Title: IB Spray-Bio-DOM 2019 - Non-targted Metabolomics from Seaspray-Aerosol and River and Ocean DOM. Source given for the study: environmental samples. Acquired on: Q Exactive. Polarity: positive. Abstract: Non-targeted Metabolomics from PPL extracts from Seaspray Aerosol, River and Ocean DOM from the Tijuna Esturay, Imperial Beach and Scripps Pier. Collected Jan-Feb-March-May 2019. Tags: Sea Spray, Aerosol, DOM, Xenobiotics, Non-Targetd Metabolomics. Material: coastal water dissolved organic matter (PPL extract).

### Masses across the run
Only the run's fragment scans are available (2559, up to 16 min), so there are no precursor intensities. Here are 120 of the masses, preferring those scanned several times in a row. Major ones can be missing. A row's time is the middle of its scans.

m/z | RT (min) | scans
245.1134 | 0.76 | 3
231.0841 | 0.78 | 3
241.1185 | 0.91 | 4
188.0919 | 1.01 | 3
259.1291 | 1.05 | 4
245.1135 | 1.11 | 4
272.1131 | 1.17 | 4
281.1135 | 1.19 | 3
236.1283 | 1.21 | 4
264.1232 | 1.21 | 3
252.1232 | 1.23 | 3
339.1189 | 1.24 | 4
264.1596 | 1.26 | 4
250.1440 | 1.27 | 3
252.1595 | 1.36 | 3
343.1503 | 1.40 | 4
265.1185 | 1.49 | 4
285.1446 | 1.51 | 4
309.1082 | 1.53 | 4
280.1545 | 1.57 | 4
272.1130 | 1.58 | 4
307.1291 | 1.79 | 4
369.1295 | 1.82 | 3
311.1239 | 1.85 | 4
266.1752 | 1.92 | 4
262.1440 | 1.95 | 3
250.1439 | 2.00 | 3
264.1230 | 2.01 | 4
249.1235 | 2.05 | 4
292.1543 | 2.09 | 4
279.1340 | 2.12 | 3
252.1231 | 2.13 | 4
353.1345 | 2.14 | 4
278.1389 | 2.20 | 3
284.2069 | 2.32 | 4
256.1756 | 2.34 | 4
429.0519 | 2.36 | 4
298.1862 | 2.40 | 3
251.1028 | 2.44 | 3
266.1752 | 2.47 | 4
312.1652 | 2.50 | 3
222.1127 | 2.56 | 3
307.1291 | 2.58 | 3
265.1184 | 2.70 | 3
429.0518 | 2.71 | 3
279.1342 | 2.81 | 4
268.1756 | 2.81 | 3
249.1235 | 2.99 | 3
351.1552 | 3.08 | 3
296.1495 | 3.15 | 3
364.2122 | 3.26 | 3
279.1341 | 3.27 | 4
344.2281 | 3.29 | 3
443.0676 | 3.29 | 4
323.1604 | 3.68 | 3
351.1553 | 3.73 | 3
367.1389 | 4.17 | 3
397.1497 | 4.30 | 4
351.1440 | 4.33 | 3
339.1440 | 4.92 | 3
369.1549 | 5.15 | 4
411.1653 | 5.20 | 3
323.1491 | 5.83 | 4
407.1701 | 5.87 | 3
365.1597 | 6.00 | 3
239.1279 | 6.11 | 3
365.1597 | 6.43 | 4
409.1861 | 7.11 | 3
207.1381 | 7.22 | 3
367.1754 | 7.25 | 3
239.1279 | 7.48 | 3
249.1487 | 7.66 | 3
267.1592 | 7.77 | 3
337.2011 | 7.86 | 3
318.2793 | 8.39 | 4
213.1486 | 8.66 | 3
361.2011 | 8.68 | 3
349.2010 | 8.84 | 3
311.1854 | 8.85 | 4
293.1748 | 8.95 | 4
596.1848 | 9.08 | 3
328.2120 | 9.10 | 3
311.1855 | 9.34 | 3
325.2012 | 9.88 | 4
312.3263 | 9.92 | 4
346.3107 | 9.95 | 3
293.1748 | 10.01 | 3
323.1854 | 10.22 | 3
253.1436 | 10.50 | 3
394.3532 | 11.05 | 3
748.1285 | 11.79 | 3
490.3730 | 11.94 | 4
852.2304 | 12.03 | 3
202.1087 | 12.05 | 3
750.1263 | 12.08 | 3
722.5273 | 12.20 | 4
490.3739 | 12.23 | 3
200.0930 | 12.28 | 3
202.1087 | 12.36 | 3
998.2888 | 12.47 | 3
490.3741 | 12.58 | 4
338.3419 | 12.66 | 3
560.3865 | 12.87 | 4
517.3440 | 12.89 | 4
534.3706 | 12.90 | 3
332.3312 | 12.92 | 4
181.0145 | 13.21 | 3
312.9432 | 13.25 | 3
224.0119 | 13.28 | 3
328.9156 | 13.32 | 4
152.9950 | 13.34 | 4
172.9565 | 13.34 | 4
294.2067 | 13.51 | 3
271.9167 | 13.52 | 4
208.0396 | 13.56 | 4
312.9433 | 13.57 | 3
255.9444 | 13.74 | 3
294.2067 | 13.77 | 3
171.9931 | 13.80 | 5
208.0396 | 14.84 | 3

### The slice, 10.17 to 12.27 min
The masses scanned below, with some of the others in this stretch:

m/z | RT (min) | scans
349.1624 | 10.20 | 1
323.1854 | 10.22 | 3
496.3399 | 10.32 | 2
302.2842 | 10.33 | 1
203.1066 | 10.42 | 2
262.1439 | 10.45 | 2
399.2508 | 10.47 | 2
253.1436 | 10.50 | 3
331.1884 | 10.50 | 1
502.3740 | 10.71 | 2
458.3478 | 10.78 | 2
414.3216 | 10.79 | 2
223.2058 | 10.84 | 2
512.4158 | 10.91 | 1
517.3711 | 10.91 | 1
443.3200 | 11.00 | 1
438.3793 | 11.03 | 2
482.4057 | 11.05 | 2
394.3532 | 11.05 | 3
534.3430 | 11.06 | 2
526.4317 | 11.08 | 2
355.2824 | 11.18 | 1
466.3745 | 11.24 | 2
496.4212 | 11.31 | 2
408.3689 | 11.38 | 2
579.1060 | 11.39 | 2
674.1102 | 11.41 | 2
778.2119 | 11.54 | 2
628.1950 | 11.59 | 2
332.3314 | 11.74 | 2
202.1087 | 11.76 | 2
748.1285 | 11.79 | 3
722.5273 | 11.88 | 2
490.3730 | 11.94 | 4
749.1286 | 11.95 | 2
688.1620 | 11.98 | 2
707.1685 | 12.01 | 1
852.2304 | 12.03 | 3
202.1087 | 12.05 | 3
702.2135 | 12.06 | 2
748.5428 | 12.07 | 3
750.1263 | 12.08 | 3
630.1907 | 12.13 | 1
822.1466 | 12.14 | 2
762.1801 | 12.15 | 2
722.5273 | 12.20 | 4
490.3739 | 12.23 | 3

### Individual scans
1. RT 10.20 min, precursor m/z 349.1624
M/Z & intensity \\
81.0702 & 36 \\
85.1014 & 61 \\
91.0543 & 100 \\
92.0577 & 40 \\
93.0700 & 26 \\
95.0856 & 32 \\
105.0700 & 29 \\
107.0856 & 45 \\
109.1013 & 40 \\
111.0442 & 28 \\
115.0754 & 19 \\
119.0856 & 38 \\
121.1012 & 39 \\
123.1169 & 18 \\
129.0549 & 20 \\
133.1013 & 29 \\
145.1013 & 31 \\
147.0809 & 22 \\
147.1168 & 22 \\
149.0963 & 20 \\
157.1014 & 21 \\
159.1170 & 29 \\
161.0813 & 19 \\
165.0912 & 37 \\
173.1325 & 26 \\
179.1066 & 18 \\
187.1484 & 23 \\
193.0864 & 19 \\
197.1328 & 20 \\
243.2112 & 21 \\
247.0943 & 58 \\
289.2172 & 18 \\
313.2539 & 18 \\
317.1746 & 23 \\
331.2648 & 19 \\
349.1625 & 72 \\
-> Best ion formula, uncertain: C17H26NaO6+. (p = 0.70).
Assigned peaks:
  349.1625: C17H26NaO6+ precursor
  247.0943: C12H16NaO4+
  197.1328: C15H17+
  193.0864: C11H13O3+
  187.1484: C14H19+
  179.1066: C11H15O2+
  173.1325: C13H17+
  165.0912: C10H13O2+
  161.0813: C7H13O4+
  159.1170: C12H15+
  157.1014: C12H13+
  149.0963: C10H13O+
  147.1168: C11H15+
  147.0809: C10H11O+
  145.1013: C11H13+
  133.1013: C10H13+
  129.0549: C6H9O3+
  123.1169: C9H15+
  121.1012: C9H13+
  119.0856: C9H11+
  115.0754: C6H11O2+
  111.0442: C6H7O2+
  109.1013: C8H13+
  107.0856: C8H11+
  105.0700: C8H9+
  95.0856: C7H11+
  93.0700: C7H9+
  91.0543: C7H7+
  85.1014: C6H13+
  81.0702: C6H9+

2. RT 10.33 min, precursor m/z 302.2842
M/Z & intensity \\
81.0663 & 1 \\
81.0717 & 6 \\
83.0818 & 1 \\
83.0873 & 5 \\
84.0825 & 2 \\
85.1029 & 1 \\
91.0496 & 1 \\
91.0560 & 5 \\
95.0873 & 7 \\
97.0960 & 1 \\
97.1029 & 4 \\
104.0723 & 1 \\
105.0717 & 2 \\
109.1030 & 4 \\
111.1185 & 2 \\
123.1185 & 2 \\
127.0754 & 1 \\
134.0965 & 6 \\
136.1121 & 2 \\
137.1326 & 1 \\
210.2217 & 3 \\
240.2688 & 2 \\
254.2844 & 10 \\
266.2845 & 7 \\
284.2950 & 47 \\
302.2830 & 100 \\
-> Composition C21H36N+; not identified further. This scan alone may not settle the call.

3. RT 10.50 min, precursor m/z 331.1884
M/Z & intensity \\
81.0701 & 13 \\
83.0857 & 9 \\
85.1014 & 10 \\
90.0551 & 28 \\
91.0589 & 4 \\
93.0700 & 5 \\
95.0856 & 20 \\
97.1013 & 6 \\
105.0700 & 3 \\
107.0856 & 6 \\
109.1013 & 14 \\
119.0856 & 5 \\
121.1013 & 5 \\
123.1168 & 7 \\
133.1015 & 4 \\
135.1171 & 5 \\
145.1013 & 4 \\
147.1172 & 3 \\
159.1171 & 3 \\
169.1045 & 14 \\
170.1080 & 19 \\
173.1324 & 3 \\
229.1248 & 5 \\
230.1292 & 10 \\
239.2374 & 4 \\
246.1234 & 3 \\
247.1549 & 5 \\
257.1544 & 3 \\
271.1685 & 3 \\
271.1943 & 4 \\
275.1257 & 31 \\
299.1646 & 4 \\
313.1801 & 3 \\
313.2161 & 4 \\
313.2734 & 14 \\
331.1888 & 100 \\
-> Best ion formula, uncertain: C18H28NaO4+. (p = 0.75).
Assigned peaks:
  331.1888: C18H28NaO4+ precursor
  275.1257: C14H20NaO4+
  271.1685: C18H23O2+
  257.1544: C17H21O2+
  173.1324: C13H17+
  159.1171: C12H15+
  147.1172: C11H15+
  145.1013: C11H13+
  135.1171: C10H15+
  133.1015: C10H13+
  123.1168: C9H15+
  121.1013: C9H13+
  119.0856: C9H11+
  109.1013: C8H13+
  107.0856: C8H11+
  105.0700: C8H9+
  97.1013: C7H13+
  95.0856: C7H11+
  93.0700: C7H9+
  85.1014: C6H13+
  83.0857: C6H11+
  81.0701: C6H9+

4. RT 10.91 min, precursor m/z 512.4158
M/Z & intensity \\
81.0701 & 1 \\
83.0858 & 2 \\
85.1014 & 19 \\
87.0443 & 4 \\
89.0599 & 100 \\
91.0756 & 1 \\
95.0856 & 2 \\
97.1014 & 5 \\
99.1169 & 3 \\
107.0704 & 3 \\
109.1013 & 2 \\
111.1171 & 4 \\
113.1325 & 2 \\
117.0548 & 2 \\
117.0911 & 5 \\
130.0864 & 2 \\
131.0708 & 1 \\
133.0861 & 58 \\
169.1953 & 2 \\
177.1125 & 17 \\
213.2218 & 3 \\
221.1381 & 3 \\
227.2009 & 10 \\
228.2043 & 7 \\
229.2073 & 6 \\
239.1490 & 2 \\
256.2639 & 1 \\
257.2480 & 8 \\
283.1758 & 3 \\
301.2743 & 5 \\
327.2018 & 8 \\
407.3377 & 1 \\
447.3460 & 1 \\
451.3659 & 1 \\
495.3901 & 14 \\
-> [M+NH4]+ of C26H54O8; a weak lead is Dodecylheptaglycol, CCCCCCCCCCCCOCCOCCOCCOCCOCCOCCOCCO or something close to it. (p = 0.70).
Assigned peaks:
  495.3901: C26H55O8+
  327.2018: C14H31O8+
  257.2480: C16H33O2+
  227.2009: C14H27O2+
  177.1125: C8H17O4+
  133.0861: C6H13O3+
  117.0911: C6H13O2+
  97.1014: C7H13+
  89.0599: C4H9O2+
  85.1014: C6H13+

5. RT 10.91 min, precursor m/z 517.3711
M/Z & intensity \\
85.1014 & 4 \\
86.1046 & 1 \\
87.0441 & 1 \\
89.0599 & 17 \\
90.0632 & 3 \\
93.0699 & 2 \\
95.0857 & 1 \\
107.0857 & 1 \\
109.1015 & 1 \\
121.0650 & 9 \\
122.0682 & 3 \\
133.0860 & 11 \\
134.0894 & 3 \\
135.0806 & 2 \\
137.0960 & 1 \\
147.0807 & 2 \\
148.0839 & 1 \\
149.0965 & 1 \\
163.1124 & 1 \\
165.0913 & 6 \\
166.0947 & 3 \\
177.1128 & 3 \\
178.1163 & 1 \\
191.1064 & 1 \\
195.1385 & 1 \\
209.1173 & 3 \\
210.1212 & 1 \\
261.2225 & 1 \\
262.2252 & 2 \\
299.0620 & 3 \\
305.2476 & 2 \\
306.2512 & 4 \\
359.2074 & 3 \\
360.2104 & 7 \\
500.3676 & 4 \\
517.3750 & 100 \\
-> Elutes with scan 4, and the two masses fit one molecule, C26H54O8, as [M+NH4]+ there and [M+Na]+ here. From this scan alone: Fragments with one fitting formula: 165.0913 C10H13O2+, 163.1124 C11H15O+, 149.0965 C10H13O+, 137.0960 C9H13O+, 135.0806 C9H11O+, 133.0860 C6H13O3+, 121.0650 C8H9O+, 109.1015 C8H13+, 107.0857 C8H11+, 95.0857 C7H11+, 93.0699 C7H9+, 89.0599 C4H9O2+, 87.0441 C4H7O2+, 85.1014 C6H13+.

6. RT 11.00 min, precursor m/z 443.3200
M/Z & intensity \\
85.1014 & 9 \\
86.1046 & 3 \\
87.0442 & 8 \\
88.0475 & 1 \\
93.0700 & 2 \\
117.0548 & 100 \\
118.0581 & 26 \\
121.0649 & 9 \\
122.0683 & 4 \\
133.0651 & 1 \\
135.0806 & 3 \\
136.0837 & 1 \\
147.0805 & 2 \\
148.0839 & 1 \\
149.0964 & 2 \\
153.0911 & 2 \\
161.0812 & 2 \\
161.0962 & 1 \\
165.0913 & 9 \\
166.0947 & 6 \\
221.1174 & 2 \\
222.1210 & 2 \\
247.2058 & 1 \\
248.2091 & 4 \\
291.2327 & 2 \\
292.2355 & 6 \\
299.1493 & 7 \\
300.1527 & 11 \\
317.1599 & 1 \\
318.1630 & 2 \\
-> Ion C24H44NO6+, likely [M+NH4]+ of C24H40O6; structure open. What was isolated is the M+1 isotope of that ion. (p = 0.75)

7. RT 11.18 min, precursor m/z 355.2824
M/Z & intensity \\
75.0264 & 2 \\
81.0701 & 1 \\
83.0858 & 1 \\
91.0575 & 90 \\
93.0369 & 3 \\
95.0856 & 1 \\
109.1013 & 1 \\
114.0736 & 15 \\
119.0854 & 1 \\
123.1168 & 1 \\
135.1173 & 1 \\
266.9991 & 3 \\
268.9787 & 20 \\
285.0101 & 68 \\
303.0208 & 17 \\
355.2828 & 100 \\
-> Composition C19H40NaO4+; not identified further. This ion alone may not settle the call. Much of the strong signal is not assigned to this ion.

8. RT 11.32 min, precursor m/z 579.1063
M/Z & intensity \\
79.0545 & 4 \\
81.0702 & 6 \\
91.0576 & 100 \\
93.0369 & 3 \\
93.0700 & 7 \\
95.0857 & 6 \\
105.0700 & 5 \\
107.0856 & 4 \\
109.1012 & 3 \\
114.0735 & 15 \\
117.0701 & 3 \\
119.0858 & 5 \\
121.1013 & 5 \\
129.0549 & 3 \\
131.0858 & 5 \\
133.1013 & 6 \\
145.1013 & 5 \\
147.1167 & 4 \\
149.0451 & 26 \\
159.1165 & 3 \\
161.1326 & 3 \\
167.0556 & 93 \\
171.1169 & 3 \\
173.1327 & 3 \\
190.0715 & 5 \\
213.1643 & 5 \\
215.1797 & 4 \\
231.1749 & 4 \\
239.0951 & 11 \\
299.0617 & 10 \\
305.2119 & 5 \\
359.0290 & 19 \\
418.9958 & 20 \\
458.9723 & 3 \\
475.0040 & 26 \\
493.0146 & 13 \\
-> Likely siloxane background ion. (p = 0.95)

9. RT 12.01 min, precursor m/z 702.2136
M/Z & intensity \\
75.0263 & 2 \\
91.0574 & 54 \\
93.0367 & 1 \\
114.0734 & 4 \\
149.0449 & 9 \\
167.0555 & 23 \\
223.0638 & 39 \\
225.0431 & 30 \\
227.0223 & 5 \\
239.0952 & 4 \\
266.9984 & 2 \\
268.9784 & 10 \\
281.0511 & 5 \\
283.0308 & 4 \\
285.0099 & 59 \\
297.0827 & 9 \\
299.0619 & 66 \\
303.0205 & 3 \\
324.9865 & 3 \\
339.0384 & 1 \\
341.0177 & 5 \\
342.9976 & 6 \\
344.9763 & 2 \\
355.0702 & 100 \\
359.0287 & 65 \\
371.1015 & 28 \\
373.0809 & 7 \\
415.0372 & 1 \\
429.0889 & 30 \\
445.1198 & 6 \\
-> Likely siloxane background ion. (p = 0.95)

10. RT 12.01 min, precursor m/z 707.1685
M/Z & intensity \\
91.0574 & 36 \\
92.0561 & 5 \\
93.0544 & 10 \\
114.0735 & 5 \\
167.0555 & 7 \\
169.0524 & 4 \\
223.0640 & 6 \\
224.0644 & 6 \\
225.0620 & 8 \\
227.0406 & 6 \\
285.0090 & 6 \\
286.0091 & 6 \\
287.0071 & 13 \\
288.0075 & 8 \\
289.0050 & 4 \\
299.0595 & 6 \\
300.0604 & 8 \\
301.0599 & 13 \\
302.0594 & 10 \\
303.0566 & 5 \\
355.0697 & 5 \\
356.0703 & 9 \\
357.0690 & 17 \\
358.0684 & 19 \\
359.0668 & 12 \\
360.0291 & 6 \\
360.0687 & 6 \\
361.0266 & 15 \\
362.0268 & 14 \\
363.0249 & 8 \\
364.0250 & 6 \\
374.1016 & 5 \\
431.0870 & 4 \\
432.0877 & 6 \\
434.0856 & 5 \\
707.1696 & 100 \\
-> Fragments with one fitting formula: 93.0544 C3H9O3+. Ranked ion formulas (unconfirmed): C30H35N4O12S2+, score 0.08.

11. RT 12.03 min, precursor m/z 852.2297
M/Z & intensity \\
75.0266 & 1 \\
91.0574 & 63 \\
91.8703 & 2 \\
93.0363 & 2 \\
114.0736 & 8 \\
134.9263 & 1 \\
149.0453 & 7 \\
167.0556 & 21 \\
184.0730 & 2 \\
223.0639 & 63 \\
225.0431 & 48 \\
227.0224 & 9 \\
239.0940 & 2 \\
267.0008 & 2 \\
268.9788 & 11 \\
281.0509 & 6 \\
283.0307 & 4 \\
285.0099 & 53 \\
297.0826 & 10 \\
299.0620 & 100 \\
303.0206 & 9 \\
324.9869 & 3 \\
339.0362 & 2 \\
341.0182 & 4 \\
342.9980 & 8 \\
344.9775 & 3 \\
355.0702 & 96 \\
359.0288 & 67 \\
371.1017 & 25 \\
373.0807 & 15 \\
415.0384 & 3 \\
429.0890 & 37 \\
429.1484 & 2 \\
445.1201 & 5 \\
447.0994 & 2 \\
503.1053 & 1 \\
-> Likely siloxane background ion. (p = 0.95)

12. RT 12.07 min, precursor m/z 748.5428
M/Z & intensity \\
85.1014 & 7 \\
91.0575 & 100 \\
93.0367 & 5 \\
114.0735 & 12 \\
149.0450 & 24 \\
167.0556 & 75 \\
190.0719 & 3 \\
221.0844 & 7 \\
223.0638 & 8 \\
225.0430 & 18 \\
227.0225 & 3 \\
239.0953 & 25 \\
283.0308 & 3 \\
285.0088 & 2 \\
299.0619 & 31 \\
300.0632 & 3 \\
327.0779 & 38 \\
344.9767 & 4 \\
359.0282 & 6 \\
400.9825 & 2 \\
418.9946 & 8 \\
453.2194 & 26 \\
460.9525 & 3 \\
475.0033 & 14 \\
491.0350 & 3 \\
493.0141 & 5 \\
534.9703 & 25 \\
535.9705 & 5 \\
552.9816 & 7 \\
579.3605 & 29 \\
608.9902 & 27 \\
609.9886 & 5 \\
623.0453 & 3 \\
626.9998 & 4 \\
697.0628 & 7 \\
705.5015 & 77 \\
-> Fragments with one fitting formula: 149.0450 C5H9O5+, 85.1014 C6H13+.

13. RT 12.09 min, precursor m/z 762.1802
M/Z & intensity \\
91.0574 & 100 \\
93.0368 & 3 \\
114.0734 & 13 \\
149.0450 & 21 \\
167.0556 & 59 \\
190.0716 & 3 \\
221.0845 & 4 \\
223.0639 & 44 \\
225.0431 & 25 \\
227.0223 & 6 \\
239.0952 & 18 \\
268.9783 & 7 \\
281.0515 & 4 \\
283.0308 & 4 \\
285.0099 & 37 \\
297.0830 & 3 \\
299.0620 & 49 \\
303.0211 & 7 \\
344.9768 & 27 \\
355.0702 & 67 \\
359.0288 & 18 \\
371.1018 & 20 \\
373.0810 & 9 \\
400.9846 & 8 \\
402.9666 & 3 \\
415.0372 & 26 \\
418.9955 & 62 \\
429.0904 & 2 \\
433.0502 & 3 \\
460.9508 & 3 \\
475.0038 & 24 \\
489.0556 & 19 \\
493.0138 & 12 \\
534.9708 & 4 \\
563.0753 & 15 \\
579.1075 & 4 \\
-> Likely siloxane background ion. (p = 0.95)

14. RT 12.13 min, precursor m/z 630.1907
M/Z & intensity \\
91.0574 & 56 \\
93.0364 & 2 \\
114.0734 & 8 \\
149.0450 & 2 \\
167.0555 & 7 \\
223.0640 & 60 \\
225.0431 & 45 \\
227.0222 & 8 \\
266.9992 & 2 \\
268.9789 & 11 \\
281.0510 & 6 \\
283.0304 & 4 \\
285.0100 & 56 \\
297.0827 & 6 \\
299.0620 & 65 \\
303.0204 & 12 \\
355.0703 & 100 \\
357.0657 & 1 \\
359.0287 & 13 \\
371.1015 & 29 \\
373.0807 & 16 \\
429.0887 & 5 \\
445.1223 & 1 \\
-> Likely siloxane background ion. (p = 0.95)

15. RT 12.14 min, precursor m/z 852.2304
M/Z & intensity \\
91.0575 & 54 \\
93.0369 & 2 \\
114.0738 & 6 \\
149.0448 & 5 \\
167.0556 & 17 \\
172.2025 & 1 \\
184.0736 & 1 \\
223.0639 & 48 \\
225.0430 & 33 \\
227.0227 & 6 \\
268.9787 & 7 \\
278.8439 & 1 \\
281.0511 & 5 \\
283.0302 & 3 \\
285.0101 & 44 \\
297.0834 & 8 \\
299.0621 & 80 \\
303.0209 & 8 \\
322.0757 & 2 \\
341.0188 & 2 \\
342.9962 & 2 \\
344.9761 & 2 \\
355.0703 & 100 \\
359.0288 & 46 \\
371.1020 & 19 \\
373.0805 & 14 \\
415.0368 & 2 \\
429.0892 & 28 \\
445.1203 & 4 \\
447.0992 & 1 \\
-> Likely siloxane background ion. (p = 0.95)

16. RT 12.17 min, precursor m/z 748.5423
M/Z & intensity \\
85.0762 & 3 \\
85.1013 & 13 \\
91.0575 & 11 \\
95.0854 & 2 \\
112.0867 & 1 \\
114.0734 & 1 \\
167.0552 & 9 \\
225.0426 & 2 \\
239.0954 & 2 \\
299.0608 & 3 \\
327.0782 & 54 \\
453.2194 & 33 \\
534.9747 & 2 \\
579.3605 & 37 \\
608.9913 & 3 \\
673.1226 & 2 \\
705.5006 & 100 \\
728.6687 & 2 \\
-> Best ion formula, uncertain: C36H78NO14+. The call may need more than this one scan.

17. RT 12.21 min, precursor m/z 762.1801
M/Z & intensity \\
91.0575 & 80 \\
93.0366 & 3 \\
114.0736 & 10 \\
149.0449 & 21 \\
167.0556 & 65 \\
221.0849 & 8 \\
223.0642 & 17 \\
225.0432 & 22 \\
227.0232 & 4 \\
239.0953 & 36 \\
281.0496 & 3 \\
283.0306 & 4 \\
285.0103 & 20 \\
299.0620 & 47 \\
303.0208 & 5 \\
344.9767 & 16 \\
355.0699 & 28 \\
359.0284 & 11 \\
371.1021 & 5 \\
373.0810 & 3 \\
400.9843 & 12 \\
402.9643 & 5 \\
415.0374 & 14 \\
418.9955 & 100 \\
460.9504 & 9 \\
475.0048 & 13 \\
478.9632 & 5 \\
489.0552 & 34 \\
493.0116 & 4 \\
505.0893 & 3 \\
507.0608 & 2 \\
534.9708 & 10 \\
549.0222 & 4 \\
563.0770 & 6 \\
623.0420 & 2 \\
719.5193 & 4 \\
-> Likely siloxane background ion. (p = 0.95)

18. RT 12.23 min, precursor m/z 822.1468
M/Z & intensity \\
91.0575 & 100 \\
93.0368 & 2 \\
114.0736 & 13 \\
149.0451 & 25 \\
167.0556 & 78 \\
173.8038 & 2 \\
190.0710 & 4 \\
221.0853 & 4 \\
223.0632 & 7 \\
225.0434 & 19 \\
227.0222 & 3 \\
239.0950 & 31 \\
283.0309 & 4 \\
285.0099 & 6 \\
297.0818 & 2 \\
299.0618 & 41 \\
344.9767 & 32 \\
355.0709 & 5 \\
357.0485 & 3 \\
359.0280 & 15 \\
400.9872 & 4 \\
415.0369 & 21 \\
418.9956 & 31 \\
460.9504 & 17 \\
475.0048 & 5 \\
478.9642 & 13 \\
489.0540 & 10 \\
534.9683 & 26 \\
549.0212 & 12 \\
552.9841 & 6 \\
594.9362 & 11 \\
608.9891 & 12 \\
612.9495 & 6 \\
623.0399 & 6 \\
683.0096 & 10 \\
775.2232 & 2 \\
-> Likely siloxane background ion. This scan alone may not settle the call. (p = 0.93)

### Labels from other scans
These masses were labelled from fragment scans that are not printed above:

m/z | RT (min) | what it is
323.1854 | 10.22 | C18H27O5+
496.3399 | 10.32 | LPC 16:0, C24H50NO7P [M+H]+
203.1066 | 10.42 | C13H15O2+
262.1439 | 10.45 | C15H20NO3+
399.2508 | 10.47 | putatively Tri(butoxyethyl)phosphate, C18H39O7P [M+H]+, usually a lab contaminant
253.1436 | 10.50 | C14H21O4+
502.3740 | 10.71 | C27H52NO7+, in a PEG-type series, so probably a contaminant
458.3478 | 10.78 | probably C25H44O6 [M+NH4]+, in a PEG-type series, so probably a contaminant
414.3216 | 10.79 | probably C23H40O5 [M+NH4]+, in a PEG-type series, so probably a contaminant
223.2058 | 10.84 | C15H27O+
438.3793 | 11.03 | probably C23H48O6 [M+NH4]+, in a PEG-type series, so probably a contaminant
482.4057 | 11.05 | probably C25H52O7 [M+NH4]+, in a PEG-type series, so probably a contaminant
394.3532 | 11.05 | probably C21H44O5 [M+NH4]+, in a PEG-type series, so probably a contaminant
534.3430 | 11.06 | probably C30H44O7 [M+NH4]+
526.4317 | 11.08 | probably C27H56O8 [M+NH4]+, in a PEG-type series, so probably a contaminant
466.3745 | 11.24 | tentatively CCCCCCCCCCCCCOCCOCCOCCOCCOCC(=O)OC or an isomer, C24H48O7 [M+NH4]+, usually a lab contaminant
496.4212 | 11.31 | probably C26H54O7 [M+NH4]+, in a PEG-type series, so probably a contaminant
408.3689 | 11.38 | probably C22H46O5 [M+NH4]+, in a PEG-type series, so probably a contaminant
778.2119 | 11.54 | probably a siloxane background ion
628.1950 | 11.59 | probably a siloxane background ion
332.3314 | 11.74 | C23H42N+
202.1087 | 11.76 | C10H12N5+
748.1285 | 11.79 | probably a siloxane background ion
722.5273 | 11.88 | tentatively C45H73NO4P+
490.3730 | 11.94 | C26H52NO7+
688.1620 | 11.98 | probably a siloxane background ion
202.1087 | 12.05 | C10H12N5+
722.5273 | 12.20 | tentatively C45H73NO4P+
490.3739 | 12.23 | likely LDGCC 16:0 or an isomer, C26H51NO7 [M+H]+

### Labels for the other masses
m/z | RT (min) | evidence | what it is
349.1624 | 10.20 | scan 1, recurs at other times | tentatively C17H26NaO6+ (perhaps background, or a peak's tail)
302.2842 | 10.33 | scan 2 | probably C21H36N+
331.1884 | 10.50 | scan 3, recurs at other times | tentatively C18H28NaO4+ (perhaps background, or a peak's tail)
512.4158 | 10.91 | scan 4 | tentatively Dodecylheptaglycol or an isomer, C26H54O8 [M+NH4]+, usually a lab contaminant
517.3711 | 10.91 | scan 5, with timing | probably [M+Na]+ of the molecule that gives 512.4158 (tentatively Dodecylheptaglycol or an isomer), usually a lab contaminant
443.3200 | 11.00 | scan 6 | perhaps an isotope peak of C24H44NO6+
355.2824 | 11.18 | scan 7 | probably C19H40NaO4+ (the spectrum may be mixed)
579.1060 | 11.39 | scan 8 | probably a siloxane background ion
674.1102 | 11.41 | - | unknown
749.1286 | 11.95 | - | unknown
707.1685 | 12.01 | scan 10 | unknown
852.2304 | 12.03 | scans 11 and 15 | probably a siloxane background ion
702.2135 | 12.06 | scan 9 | probably a siloxane background ion
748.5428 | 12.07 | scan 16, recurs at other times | tentatively C36H78NO14+ (perhaps background, or a peak's tail)
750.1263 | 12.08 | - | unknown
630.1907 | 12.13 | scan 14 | probably a siloxane background ion
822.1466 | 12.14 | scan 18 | probably a siloxane background ion
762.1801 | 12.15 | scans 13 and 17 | probably a siloxane background ion

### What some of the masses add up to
- At 10.91 min, 2 masses probably come from one molecule, tentatively Dodecylheptaglycol or an isomer (C26H54O8), usually a lab contaminant: 512.4158 [M+NH4]+ and 517.3711 [M+Na]+.